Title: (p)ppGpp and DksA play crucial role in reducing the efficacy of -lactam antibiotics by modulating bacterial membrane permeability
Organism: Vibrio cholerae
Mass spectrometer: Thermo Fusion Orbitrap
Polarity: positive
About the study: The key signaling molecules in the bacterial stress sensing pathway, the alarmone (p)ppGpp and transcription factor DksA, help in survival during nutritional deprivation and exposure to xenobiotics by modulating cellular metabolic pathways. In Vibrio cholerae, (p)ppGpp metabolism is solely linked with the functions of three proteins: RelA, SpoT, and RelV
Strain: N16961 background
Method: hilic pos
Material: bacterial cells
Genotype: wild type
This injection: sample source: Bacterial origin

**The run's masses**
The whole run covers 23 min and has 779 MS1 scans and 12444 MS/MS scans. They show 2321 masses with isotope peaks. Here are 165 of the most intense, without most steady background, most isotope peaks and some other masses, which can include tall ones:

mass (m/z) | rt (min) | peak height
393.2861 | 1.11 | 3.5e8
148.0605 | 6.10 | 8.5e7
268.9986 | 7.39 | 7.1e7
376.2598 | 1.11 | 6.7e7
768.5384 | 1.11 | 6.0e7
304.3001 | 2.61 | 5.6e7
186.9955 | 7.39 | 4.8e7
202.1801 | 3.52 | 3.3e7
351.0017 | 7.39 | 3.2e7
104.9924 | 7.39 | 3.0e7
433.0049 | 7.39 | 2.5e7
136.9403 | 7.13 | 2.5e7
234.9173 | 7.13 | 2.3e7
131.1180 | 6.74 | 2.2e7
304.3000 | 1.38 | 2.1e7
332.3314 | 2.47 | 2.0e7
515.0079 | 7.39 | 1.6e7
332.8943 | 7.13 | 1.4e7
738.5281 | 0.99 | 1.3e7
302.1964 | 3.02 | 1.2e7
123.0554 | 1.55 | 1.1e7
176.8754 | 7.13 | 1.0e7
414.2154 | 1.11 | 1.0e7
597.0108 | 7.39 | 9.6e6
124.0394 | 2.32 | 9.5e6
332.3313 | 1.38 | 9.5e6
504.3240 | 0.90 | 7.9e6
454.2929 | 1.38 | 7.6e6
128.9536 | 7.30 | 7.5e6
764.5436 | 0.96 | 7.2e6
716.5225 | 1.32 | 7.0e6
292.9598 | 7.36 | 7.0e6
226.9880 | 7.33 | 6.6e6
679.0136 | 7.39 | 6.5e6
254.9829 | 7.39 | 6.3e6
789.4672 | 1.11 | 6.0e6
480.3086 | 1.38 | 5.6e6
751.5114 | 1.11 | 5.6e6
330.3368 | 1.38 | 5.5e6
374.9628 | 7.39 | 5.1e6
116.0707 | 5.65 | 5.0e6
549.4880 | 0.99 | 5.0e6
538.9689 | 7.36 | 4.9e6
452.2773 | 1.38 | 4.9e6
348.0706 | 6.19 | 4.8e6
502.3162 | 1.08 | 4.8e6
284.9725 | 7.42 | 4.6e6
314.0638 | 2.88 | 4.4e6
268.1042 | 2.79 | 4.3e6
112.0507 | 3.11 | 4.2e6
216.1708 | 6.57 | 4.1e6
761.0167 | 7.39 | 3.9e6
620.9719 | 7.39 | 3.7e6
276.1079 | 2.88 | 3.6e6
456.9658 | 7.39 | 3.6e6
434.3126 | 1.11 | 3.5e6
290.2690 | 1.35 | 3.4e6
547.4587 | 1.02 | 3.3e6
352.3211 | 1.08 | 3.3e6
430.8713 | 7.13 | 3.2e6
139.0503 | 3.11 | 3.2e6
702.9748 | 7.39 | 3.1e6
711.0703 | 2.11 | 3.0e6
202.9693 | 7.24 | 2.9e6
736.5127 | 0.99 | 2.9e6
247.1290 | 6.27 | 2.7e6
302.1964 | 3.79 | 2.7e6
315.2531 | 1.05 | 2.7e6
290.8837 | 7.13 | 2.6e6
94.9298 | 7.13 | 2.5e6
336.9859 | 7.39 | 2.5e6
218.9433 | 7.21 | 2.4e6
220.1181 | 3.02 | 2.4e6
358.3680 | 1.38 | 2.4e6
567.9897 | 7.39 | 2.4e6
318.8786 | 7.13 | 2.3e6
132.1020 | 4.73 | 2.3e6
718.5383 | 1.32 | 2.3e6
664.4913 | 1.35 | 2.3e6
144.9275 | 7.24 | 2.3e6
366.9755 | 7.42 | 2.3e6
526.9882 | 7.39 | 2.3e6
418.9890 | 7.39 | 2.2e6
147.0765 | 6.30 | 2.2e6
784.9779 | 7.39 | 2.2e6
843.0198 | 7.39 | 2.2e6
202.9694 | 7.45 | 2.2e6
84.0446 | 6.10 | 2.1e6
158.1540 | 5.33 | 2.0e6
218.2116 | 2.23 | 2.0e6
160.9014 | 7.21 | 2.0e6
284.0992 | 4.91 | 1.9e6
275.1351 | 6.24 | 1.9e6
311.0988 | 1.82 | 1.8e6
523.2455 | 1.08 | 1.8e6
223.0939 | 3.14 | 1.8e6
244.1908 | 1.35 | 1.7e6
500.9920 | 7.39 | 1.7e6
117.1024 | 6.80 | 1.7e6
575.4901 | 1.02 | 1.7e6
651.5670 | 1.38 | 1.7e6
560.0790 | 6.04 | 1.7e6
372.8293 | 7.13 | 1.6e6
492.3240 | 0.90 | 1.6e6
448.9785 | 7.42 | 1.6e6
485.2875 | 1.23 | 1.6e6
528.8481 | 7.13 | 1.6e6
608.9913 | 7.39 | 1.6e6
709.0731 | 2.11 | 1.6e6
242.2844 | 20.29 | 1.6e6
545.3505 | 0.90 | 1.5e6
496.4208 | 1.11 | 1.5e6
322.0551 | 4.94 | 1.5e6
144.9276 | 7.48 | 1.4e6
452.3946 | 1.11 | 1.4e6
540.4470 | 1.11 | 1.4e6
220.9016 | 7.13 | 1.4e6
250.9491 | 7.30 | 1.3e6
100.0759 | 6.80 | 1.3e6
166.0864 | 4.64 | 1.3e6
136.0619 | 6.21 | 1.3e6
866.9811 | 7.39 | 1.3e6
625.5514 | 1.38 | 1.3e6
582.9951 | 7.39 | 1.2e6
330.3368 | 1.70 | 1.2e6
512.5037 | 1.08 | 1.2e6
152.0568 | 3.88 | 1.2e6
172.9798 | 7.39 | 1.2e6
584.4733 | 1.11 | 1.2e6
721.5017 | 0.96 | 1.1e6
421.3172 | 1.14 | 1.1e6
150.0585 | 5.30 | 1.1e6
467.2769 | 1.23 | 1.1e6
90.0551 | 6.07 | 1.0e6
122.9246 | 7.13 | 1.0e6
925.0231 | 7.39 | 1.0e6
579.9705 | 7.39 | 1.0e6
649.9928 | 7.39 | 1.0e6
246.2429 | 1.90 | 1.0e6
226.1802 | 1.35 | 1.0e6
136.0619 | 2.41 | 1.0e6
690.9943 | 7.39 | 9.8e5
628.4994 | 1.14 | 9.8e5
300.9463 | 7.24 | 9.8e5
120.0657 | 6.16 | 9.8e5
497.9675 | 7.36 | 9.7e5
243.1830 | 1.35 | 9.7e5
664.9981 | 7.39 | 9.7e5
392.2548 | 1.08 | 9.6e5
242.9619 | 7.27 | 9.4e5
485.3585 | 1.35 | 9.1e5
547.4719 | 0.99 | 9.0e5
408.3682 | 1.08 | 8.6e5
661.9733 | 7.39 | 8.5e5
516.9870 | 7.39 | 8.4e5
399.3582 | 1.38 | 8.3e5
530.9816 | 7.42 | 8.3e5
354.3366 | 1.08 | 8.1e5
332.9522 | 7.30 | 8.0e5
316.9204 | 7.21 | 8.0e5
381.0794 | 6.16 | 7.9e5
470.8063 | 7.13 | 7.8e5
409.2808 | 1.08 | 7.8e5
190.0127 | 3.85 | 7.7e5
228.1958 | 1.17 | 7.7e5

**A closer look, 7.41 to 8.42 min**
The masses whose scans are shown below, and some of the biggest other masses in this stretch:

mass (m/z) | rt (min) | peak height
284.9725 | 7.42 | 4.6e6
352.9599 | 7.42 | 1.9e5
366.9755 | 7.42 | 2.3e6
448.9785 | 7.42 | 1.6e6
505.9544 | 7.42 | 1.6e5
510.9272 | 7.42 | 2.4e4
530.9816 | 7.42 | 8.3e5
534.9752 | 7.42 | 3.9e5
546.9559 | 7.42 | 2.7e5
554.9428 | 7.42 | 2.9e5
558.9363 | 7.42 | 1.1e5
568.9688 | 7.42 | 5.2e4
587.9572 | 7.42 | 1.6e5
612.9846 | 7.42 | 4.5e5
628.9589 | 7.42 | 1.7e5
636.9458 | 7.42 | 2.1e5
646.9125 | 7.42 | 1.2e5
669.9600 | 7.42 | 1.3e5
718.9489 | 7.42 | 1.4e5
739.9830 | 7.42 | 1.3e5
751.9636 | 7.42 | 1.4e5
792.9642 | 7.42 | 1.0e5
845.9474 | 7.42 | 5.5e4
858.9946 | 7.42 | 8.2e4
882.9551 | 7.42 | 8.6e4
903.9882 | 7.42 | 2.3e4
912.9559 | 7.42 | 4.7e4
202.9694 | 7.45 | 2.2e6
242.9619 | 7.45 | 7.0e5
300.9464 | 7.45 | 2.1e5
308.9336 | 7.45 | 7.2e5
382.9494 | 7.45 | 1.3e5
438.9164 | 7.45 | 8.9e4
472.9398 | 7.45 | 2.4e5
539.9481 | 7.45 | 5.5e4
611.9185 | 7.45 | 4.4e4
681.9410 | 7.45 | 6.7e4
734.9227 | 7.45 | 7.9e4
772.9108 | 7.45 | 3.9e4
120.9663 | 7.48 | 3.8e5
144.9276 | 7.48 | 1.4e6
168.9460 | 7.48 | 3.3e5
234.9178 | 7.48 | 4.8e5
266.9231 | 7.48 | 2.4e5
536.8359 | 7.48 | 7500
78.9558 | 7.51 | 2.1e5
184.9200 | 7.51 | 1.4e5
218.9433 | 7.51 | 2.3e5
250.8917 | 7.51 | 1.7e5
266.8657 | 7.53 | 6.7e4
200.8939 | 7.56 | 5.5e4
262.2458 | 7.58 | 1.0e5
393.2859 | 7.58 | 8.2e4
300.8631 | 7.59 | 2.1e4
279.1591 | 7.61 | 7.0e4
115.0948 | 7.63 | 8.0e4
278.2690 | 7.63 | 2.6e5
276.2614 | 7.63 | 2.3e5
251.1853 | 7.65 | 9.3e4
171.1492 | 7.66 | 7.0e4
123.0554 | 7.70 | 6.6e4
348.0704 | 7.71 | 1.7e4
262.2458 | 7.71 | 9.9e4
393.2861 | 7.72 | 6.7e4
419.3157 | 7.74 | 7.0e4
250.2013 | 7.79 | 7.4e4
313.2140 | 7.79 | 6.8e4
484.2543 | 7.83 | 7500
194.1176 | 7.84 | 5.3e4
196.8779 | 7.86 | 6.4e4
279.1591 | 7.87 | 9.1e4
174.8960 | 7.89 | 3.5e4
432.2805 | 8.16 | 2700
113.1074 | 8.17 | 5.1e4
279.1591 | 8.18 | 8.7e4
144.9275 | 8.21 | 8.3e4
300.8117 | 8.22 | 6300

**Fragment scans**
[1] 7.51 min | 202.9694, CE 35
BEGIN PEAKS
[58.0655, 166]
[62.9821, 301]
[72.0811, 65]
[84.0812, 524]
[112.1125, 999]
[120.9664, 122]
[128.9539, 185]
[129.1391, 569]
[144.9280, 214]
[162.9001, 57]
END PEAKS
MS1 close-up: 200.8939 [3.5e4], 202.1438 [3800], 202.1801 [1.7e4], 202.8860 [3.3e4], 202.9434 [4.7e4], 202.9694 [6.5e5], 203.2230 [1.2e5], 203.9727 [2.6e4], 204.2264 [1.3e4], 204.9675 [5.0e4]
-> Likely salt cluster ion: C4H6O4Na2K+. A better scan would help confirm this.

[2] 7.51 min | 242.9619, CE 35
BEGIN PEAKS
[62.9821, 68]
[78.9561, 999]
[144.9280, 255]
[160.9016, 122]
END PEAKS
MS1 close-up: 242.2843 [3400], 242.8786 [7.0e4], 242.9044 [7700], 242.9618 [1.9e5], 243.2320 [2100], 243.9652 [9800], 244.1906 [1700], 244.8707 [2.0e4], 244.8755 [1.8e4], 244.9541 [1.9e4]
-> Reads as inorganic or metal-containing ion.

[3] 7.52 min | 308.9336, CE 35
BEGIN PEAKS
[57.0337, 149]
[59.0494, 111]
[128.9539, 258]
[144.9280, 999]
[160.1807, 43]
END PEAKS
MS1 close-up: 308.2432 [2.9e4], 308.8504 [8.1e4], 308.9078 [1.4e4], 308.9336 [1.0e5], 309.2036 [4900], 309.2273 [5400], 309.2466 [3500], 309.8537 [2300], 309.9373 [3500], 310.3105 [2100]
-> Reads as inorganic or metal-containing ion. The spectrum may be mixed.

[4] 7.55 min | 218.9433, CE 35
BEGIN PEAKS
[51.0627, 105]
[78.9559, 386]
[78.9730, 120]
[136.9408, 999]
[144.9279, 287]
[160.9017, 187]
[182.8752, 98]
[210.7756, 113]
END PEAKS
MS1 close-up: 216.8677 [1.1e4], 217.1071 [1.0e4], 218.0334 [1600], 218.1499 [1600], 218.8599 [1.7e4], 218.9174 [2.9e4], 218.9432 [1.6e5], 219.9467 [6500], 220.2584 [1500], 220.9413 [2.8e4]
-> Reads as inorganic or metal-containing ion.

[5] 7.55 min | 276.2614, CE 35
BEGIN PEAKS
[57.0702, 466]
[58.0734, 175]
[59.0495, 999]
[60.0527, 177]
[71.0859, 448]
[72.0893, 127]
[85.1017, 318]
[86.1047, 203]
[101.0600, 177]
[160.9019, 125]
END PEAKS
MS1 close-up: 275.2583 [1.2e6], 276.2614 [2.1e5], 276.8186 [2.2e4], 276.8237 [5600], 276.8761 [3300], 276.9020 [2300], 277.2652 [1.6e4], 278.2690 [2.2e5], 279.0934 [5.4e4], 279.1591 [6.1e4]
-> Likely formula C16H34O3 ([M+H]+, ion C16H35O3+). What was isolated is the M+1 isotope of that ion.

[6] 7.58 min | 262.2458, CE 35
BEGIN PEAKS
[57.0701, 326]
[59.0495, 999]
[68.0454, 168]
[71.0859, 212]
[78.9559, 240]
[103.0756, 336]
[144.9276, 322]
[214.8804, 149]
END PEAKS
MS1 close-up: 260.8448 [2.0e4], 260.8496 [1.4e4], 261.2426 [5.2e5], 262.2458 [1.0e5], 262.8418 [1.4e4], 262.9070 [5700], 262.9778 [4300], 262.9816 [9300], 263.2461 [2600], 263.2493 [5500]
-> Likely formula C15H32O3 ([M+H]+, ion C15H33O3+). Likely class: Organooxygen compounds. What was isolated is the M+1 isotope of that ion.

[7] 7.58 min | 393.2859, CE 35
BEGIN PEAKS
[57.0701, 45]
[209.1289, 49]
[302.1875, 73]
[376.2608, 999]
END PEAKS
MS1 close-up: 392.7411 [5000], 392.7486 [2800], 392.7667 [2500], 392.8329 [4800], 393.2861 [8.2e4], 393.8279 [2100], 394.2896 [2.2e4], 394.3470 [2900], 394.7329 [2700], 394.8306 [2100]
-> Tentatively CC(C)(C)C(=O)Nc1cc(NC(=O)C(C)(C)C)cc(NC(=O)C(C)(C)C)c1 or a related isomer (C21H33N3O3, [M+NH4]+).
Possible structures for C21H33N3O3 [M+NH4]+ (probability): 0.36 CC(C)(C)C(=O)Nc1cc(NC(=O)C(C)(C)C)cc(NC(=O)C(C)(C)C)c1; 0.64 other
Peak assignments: 57.0701 C4H9+; 209.1289 C11H17N2O2+; 376.2608 C21H34N3O3+ (loss of NH3)

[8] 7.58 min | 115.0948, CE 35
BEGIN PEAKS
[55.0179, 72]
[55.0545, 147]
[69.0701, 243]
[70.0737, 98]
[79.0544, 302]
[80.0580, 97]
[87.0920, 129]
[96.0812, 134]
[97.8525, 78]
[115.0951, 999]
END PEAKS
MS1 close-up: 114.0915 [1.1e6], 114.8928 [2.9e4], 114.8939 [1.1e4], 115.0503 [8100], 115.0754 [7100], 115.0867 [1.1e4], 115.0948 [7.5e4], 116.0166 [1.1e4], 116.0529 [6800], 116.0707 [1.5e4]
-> Tentatively Caprolactam, OC1=NCCCCC1 (C6H11NO, [M+H]+). What was isolated is the M+1 isotope of that ion.

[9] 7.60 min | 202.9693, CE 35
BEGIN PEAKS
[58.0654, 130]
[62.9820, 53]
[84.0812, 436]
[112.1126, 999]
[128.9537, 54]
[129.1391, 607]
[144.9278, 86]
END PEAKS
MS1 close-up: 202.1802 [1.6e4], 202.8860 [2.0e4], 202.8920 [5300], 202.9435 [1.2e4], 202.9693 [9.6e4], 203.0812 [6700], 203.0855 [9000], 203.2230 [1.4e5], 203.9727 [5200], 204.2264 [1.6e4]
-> Likely salt cluster ion: C4H6O4Na2K+. A better scan would help confirm this. The spectrum may be mixed.

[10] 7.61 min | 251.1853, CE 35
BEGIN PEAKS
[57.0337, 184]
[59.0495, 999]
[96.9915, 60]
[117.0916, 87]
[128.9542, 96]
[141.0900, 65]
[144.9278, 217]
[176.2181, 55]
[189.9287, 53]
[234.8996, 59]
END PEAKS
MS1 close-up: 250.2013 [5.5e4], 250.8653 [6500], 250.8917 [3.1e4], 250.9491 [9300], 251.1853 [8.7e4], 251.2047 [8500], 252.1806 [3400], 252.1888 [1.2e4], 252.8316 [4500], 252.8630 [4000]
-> Likely formula C12H26O5 ([M+H]+, ion C12H27O5+). Likely class: Organooxygen compounds.
Possible structures for C12H26O5 [M+H]+ (probability): 0.45 Tetrapropylene glycol, CC(O)COC(C)COC(C)COC(C)CO; 0.07 CC(O)COC(C)COCC(C)OCC(C)O; 0.06 3-[3-[3-(3-hydroxypropoxy)propoxy]propoxy]propan-1-ol, OCCCOCCCOCCCOCCCO; 0.42 other
Peak assignments: 57.0337 C3H5O+; 59.0495 C3H7O+; 117.0916 C6H13O2+

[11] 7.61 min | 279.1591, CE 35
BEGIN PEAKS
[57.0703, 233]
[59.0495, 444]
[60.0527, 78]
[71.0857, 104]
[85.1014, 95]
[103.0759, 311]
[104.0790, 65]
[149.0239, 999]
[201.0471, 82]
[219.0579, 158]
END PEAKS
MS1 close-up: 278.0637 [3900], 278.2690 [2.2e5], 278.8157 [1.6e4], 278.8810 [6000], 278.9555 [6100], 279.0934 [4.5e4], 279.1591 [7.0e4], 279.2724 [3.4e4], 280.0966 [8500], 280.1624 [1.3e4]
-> Likely formula C16H22O4 ([M+H]+, ion C16H23O4+). Likely class: Benzene and substituted derivatives. The spectrum may be mixed.
Possible structures for C16H22O4 [M+H]+ (probability): 0.29 Dibutyl phthalate, CCCCOC(=O)c1ccccc1C(=O)OCCCC; 0.08 Diisobutyl phthalate, CC(C)COC(=O)c1ccccc1C(=O)OCC(C)C; 0.07 Octyl hydrogen phthalate, CCCCCCCCOC(=O)c1ccccc1C(=O)O; 0.56 other
Peak assignments: 57.0703 C4H9+; 59.0495 C3H7O+; 71.0857 C5H11+; 85.1014 C6H13+; 103.0759 C5H11O2+; 149.0239 C8H5O3+

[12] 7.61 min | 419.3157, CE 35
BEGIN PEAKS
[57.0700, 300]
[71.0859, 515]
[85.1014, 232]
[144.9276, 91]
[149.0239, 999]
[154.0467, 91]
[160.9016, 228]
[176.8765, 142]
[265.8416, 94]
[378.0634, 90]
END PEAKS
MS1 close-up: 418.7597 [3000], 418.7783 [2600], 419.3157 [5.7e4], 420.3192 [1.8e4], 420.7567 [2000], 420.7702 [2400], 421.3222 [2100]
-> Candidate ion formulas, none certain: C26H43O4+, score 0.83. The first would be C26H42O4 as [M+H]+. If C26H43O4+: assigned ions: 149.0239 C8H5O3+, 85.1014 C6H13+, 71.0859 C5H11+, 57.0700 C4H9+.

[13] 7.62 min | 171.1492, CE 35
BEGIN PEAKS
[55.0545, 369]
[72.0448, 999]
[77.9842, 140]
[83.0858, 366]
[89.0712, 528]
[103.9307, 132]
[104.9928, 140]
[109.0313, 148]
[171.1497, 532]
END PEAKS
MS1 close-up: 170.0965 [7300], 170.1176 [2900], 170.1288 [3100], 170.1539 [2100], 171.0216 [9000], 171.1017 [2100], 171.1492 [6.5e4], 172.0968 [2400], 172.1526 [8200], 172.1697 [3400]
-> Likely formula C9H18N2O ([M+H]+, ion C9H19N2O+).
Possible structures for C9H18N2O [M+H]+ (probability): 0.13 3-Cyclohexyl-1,1-dimethylurea, CN(C)C(=O)NC1CCCCC1; 0.87 other
Peak assignments: 55.0545 C4H7+; 72.0448 C3H6NO+ (loss of C6H13N); 83.0858 C6H11+ (loss of C3H8N2O); 89.0712 C3H9N2O+ (loss of C6H10); 171.1497 C9H19N2O+ (precursor)

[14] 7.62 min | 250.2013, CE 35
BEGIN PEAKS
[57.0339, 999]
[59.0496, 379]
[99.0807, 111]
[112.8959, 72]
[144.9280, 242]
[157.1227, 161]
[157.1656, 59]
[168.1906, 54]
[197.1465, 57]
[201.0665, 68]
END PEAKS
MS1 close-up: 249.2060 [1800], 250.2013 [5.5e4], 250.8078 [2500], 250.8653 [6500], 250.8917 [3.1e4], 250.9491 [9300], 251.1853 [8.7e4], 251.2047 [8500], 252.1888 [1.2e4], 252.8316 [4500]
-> Likely formula C12H24O4 ([M+NH4]+, ion C12H28NO4+). Likely class: Organooxygen compounds.
Possible structures for C12H24O4 [M+NH4]+ (probability): 0.25 C=CCOCC(C)OCC(C)OCC(C)O; 0.10 2-[2-(2-prop-2-enoxypropoxy)propoxy]propan-1-ol, C=CCOC(C)COC(C)COC(C)CO; 0.65 other
Peak assignments: 57.0339 C3H5O+; 59.0496 C3H7O+; 99.0807 C6H11O+; 157.1227 C9H17O2+

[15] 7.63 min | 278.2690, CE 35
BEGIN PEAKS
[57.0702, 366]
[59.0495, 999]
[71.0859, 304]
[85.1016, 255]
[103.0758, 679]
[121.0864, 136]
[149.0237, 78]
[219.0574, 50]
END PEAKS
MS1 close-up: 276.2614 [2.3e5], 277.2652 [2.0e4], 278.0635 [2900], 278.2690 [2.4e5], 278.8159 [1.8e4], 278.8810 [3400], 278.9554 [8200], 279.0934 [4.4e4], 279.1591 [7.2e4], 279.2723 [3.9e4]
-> Tentatively 1-[2-(2-methoxyethoxy)ethoxy]decane, CCCCCCCCCCOCCOCCOC or a related isomer (C15H32O3, [M+NH4]+). Likely class: Organooxygen compounds.
Peak assignments: 57.0702 C4H9+; 59.0495 C3H7O+; 71.0859 C5H11+; 85.1016 C6H13+; 103.0758 C5H11O2+; 121.0864 C5H13O3+

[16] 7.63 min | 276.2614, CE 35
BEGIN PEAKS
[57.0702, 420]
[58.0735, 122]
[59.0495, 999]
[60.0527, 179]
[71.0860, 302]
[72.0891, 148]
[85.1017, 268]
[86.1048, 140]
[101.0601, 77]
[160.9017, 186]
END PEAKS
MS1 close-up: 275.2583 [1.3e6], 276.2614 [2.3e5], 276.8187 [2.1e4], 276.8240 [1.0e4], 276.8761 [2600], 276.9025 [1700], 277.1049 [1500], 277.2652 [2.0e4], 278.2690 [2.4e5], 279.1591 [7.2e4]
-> Likely formula C16H34O3 ([M+H]+, ion C16H35O3+). What was isolated is the M+1 isotope of that ion.

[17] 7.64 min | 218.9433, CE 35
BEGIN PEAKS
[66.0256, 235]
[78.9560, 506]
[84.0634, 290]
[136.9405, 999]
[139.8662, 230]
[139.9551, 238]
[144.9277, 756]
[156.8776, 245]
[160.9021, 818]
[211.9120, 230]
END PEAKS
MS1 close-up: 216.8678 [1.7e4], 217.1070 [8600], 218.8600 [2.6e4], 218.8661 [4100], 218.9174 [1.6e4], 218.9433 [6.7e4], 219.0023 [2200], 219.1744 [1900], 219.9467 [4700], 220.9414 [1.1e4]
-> Reads as inorganic or metal-containing ion.

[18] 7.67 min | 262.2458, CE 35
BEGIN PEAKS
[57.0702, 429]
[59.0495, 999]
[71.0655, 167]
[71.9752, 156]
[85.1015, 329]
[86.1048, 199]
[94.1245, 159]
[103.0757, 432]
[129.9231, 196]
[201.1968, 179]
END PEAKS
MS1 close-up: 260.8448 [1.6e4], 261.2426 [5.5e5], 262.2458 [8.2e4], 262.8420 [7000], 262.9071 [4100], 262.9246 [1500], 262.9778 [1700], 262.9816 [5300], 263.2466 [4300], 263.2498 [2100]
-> Likely formula C15H32O3 ([M+H]+, ion C15H33O3+). Likely class: Organooxygen compounds. What was isolated is the M+1 isotope of that ion.

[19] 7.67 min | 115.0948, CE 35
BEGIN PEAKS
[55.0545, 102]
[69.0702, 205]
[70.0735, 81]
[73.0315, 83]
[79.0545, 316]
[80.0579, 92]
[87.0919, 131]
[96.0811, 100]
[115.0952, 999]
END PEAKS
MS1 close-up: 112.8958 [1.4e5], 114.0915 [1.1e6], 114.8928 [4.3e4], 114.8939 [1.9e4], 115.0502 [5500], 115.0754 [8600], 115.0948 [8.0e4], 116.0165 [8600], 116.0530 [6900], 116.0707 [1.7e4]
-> Tentatively Caprolactam, OC1=NCCCCC1 (C6H11NO, [M+H]+). What was isolated is the M+1 isotope of that ion. The spectrum may be mixed.

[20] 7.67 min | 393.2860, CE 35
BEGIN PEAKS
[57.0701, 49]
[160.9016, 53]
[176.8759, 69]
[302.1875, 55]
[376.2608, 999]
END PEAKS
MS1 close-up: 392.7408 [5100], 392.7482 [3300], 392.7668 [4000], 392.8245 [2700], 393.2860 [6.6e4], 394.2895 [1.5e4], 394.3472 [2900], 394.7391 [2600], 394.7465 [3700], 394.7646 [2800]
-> Tentatively CC(C)(C)C(=O)Nc1cc(NC(=O)C(C)(C)C)cc(NC(=O)C(C)(C)C)c1 or a related isomer (C21H33N3O3, [M+NH4]+). Likely class: Benzene and substituted derivatives.
Possible structures for C21H33N3O3 [M+NH4]+ (probability): 0.42 CC(C)(C)C(=O)Nc1cc(NC(=O)C(C)(C)C)cc(NC(=O)C(C)(C)C)c1; 0.58 other
Peak assignments: 57.0701 C4H9+; 376.2608 C21H34N3O3+ (loss of NH3)

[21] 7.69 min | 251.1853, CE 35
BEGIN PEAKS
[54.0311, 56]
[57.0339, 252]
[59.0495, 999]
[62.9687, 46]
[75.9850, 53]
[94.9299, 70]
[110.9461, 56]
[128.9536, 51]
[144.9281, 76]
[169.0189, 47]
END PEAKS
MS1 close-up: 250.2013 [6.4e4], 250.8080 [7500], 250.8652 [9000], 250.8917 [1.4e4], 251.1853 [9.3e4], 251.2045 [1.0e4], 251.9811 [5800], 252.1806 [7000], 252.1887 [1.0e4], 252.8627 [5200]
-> Tentatively Tetrapropylene glycol, CC(O)COC(C)COC(C)COC(C)CO (C12H26O5, [M+H]+). Likely class: Organooxygen compounds.
Possible structures for C12H26O5 [M+H]+ (probability): 0.65 Tetrapropylene glycol, CC(O)COC(C)COC(C)COC(C)CO; 0.04 CC(O)COC(C)COCC(C)OCC(C)O; 0.31 other
Peak assignments: 57.0339 C3H5O+; 59.0495 C3H7O+

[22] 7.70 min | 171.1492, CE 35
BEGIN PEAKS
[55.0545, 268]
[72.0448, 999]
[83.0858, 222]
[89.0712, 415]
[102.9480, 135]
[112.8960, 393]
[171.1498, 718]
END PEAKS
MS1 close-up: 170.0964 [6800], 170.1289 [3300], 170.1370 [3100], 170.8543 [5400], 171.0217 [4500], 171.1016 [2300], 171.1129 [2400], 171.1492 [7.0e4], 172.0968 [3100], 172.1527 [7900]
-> Tentatively 3-Cyclohexyl-1,1-dimethylurea, CN(C)C(=O)NC1CCCCC1 (C9H18N2O, [M+H]+).
Possible structures for C9H18N2O [M+H]+ (probability): 0.60 3-Cyclohexyl-1,1-dimethylurea, CN(C)C(=O)NC1CCCCC1; 0.05 N,N,4,4,6-pentamethyl-5,6-dihydro-1,3-oxazin-2-amine, CC1CC(C)(C)N=C(N(C)C)O1; 0.35 other
Peak assignments: 55.0545 C4H7+; 72.0448 C3H6NO+ (loss of C6H13N); 83.0858 C6H11+ (loss of C3H8N2O); 89.0712 C3H9N2O+ (loss of C6H10); 171.1498 C9H19N2O+ (precursor)

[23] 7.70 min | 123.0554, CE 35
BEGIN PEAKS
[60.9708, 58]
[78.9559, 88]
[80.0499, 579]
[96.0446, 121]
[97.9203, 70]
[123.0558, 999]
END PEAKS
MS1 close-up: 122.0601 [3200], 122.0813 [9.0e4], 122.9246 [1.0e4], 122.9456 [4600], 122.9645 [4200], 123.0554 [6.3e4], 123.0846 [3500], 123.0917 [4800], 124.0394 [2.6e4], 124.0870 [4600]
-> Tentatively Isonicotinamide, NC(=O)c1ccncc1 or a related isomer (C6H6N2O, [M+H]+).
Peak assignments: 80.0499 C5H6N+ (loss of HNCO); 96.0446 C5H6NO+ (loss of HCN); 123.0558 C6H7N2O+ (precursor)

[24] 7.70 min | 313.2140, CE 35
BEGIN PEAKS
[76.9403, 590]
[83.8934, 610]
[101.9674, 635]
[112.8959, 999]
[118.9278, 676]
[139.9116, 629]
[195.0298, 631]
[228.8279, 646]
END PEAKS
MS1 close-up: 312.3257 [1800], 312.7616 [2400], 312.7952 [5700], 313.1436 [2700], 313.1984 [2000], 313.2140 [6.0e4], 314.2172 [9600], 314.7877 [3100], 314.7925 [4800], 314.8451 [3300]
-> Composition C16H34KO3+; not identified further. Another ion of the same compound would help confirm this. Much of the strong signal is not assigned to this ion.

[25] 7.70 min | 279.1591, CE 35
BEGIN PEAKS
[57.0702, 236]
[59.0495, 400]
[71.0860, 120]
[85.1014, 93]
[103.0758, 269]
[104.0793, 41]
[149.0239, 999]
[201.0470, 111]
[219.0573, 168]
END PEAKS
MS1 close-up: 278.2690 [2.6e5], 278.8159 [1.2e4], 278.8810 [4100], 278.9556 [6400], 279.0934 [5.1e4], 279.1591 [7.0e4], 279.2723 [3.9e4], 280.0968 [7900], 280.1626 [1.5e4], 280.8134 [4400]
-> Likely formula C16H22O4 ([M+H]+, ion C16H23O4+). Likely class: Benzene and substituted derivatives. The spectrum may be mixed.
Possible structures for C16H22O4 [M+H]+ (probability): 0.19 Octyl hydrogen phthalate, CCCCCCCCOC(=O)c1ccccc1C(=O)O; 0.08 Diisobutyl phthalate, CC(C)COC(=O)c1ccccc1C(=O)OCC(C)C; 0.06 Dibutyl phthalate, CCCCOC(=O)c1ccccc1C(=O)OCCCC; 0.67 other
Peak assignments: 57.0702 C4H9+; 59.0495 C3H7O+; 71.0860 C5H11+; 85.1014 C6H13+; 103.0758 C5H11O2+; 149.0239 C8H5O3+

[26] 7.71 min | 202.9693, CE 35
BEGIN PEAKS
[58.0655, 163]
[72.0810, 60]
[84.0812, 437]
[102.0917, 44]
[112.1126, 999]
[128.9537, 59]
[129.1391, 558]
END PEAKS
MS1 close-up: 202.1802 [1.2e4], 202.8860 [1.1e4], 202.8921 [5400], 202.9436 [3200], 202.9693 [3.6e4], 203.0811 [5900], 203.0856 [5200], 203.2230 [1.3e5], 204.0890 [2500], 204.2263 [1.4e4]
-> Likely salt cluster ion: C4H6O4Na2K+. A better scan would help confirm this. The spectrum may be mixed.

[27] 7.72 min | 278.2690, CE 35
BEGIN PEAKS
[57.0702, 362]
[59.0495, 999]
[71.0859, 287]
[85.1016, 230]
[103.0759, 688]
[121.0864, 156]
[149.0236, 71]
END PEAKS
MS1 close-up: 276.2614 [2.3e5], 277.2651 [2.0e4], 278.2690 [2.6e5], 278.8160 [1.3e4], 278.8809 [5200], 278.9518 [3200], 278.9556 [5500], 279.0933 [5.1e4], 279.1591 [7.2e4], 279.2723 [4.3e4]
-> Tentatively 1-[2-(2-methoxyethoxy)ethoxy]decane, CCCCCCCCCCOCCOCCOC or a related isomer (C15H32O3, [M+NH4]+). Likely class: Organooxygen compounds.
Peak assignments: 57.0702 C4H9+; 59.0495 C3H7O+; 71.0859 C5H11+; 85.1016 C6H13+; 103.0759 C5H11O2+; 121.0864 C5H13O3+

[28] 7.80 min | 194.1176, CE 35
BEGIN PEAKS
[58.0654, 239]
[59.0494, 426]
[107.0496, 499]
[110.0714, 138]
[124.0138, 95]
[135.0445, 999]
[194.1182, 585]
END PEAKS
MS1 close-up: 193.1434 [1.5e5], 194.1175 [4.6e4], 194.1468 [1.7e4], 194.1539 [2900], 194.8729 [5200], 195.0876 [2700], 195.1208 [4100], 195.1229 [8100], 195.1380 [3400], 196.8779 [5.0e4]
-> Composition C11H16NO2+; not identified further.
Possible structures for C11H16NO2 [M]+ (probability): 0.33 (4-carboxyphenyl)methyl-trimethylazanium, C[N+](C)(C)Cc1ccc(C(=O)O)cc1; 0.67 other
Peak assignments: 58.0654 C3H8N+; 59.0494 C3H7O+; 107.0496 C7H7O+ (loss of C4H9NO); 135.0445 C8H7O2+ (loss of C3H9N); 194.1182 C11H16NO2+ (precursor)

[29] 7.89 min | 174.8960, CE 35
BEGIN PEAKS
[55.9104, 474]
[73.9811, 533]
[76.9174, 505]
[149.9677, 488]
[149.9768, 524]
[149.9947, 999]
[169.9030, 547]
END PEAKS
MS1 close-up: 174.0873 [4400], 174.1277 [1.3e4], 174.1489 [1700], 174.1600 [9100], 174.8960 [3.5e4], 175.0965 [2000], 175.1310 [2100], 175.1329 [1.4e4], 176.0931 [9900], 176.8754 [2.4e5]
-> Reads as inorganic or metal-containing ion.

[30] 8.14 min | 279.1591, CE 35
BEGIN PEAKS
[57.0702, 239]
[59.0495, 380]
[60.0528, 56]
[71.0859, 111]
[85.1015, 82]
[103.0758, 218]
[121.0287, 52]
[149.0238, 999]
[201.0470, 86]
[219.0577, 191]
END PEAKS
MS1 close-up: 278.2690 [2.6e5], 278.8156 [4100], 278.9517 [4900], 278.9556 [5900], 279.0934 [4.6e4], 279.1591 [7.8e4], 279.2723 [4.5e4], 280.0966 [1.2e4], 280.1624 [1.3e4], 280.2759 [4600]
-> Composition C16H23O4+; not identified further. Likely class: Benzene and substituted derivatives.
Possible structures for C16H22O4 [M+H]+ (probability): 0.29 Dibutyl phthalate, CCCCOC(=O)c1ccccc1C(=O)OCCCC; 0.07 Diisobutyl phthalate, CC(C)COC(=O)c1ccccc1C(=O)OCC(C)C; 0.06 Octyl hydrogen phthalate, CCCCCCCCOC(=O)c1ccccc1C(=O)O; 0.58 other
Peak assignments: 57.0702 C4H9+; 59.0495 C3H7O+; 71.0859 C5H11+; 85.1015 C6H13+; 103.0758 C5H11O2+; 121.0287 C7H5O2+; 149.0238 C8H5O3+

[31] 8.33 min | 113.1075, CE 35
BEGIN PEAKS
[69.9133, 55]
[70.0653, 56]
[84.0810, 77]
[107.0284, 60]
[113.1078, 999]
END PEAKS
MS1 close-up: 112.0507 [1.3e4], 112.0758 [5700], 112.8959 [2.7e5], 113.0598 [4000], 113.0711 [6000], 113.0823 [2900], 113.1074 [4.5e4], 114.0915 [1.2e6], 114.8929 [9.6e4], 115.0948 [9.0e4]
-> Likely formula C6H12N2 ([M+H]+, ion C6H13N2+). The spectrum may be mixed.
Possible structures for C6H12N2 [M+H]+ (probability): 0.36 1,4-Diazabicyclo[2.2.2]octane, C1CN2CCN1CC2; 0.03 1,2-diazabicyclo[3.2.1]octane, C1CC2CCN(C2)N1; 0.61 other
Peak assignments: 70.0653 C4H8N+ (loss of C2H5N); 84.0810 C5H10N+ (loss of CH3N); 113.1078 C6H13N2+ (precursor)

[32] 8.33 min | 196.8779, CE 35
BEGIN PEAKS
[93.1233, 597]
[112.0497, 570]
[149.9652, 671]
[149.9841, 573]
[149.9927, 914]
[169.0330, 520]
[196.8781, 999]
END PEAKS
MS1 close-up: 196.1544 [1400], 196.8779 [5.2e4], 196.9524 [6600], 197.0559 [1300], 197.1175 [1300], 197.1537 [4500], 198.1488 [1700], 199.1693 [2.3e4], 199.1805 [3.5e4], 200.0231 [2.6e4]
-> Reads as inorganic or metal-containing ion. A better scan would help confirm this.

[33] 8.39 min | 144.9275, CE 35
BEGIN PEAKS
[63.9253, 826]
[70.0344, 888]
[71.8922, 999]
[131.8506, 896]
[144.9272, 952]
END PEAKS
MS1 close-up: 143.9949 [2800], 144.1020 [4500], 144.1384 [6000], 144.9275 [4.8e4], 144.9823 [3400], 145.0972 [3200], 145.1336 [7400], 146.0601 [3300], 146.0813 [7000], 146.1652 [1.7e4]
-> Reads as inorganic or metal-containing ion.

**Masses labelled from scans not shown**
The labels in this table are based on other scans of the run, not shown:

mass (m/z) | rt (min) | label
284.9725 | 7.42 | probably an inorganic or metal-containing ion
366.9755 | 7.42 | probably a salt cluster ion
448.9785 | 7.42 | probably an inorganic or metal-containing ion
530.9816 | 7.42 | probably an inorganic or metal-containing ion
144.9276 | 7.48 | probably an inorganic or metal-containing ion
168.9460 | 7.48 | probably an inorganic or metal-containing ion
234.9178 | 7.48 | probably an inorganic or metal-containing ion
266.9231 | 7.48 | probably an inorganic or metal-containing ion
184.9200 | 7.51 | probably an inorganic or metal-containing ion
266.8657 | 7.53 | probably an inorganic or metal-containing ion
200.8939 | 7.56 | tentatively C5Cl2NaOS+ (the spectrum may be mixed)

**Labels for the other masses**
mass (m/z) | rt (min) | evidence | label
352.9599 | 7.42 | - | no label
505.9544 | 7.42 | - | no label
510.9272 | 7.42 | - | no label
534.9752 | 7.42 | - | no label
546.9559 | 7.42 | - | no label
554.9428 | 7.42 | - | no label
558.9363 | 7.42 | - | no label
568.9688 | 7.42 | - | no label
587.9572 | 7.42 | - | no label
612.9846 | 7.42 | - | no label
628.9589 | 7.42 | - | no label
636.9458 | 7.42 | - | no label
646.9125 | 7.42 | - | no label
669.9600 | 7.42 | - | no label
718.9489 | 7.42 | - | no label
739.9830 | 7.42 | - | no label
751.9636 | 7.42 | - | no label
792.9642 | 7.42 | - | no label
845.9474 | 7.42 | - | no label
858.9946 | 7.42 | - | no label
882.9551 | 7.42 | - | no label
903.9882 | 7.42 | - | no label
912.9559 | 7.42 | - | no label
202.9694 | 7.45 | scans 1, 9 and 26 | probably a salt cluster ion
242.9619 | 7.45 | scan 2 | probably an inorganic or metal-containing ion
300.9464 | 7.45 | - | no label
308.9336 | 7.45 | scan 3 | probably an inorganic or metal-containing ion
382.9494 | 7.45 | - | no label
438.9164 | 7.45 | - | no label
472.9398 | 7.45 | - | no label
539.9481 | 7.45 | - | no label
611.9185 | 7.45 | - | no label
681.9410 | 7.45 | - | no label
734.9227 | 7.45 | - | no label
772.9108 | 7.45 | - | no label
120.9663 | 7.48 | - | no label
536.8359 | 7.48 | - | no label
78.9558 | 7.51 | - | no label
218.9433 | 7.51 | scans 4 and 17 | probably an inorganic or metal-containing ion
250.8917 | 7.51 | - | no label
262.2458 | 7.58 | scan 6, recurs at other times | perhaps an isotope peak of C15H33O3+ (perhaps background, or a peak's tail)
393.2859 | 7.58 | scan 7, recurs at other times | tentatively CC(C)(C)C(=O)Nc1cc(NC(=O)C(C)(C)C)cc(NC(=O)C(C)(C)C)c1 or an isomer, C21H33N3O3 [M+NH4]+, usually a lab contaminant (perhaps background, or a peak's tail)
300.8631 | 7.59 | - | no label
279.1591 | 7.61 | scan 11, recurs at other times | probably C16H22O4 [M+H]+ (the spectrum may be mixed) (perhaps background, or a peak's tail)
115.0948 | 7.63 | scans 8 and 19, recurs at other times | perhaps an isotope peak of C6H12NO+ (perhaps background, or a peak's tail)
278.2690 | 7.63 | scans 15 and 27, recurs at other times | tentatively 1-[2-(2-methoxyethoxy)ethoxy]decane or an isomer, C15H32O3 [M+NH4]+, usually a lab contaminant (perhaps background, or a peak's tail)
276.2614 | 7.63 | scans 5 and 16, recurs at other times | perhaps an isotope peak of C16H35O3+ (perhaps background, or a peak's tail)
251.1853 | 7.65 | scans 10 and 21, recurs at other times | tentatively Tetrapropylene glycol, C12H26O5 [M+H]+, usually a lab contaminant (perhaps background, or a peak's tail)
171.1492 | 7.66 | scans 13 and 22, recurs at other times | tentatively 3-Cyclohexyl-1,1-dimethylurea, C9H18N2O [M+H]+ (perhaps background, or a peak's tail)
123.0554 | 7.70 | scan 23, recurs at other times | tentatively Isonicotinamide or an isomer, C6H6N2O [M+H]+ (perhaps background, or a peak's tail)
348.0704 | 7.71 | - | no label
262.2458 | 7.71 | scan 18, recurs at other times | perhaps an isotope peak of C15H33O3+ (perhaps background, or a peak's tail)
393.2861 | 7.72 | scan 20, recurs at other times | tentatively CC(C)(C)C(=O)Nc1cc(NC(=O)C(C)(C)C)cc(NC(=O)C(C)(C)C)c1 or an isomer, C21H33N3O3 [M+NH4]+, usually a lab contaminant (perhaps background, or a peak's tail)
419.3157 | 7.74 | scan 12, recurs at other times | no label (perhaps background, or a peak's tail)
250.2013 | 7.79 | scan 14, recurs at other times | probably C12H24O4 [M+NH4]+ (perhaps background, or a peak's tail)
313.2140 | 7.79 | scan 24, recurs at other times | probably C16H34KO3+ (the spectrum may be mixed) (perhaps background, or a peak's tail)
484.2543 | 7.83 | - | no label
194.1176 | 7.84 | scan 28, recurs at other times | C11H16NO2+ (perhaps background, or a peak's tail)
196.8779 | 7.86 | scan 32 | probably an inorganic or metal-containing ion
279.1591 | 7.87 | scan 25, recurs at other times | probably C16H22O4 [M+H]+ (the spectrum may be mixed) (perhaps background, or a peak's tail)
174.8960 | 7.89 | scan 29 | probably an inorganic or metal-containing ion
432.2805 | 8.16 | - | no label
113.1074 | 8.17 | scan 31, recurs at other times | probably C6H12N2 [M+H]+ (the spectrum may be mixed) (perhaps background, or a peak's tail)
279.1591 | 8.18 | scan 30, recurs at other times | C16H23O4+ (perhaps background, or a peak's tail)
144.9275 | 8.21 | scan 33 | probably an inorganic or metal-containing ion
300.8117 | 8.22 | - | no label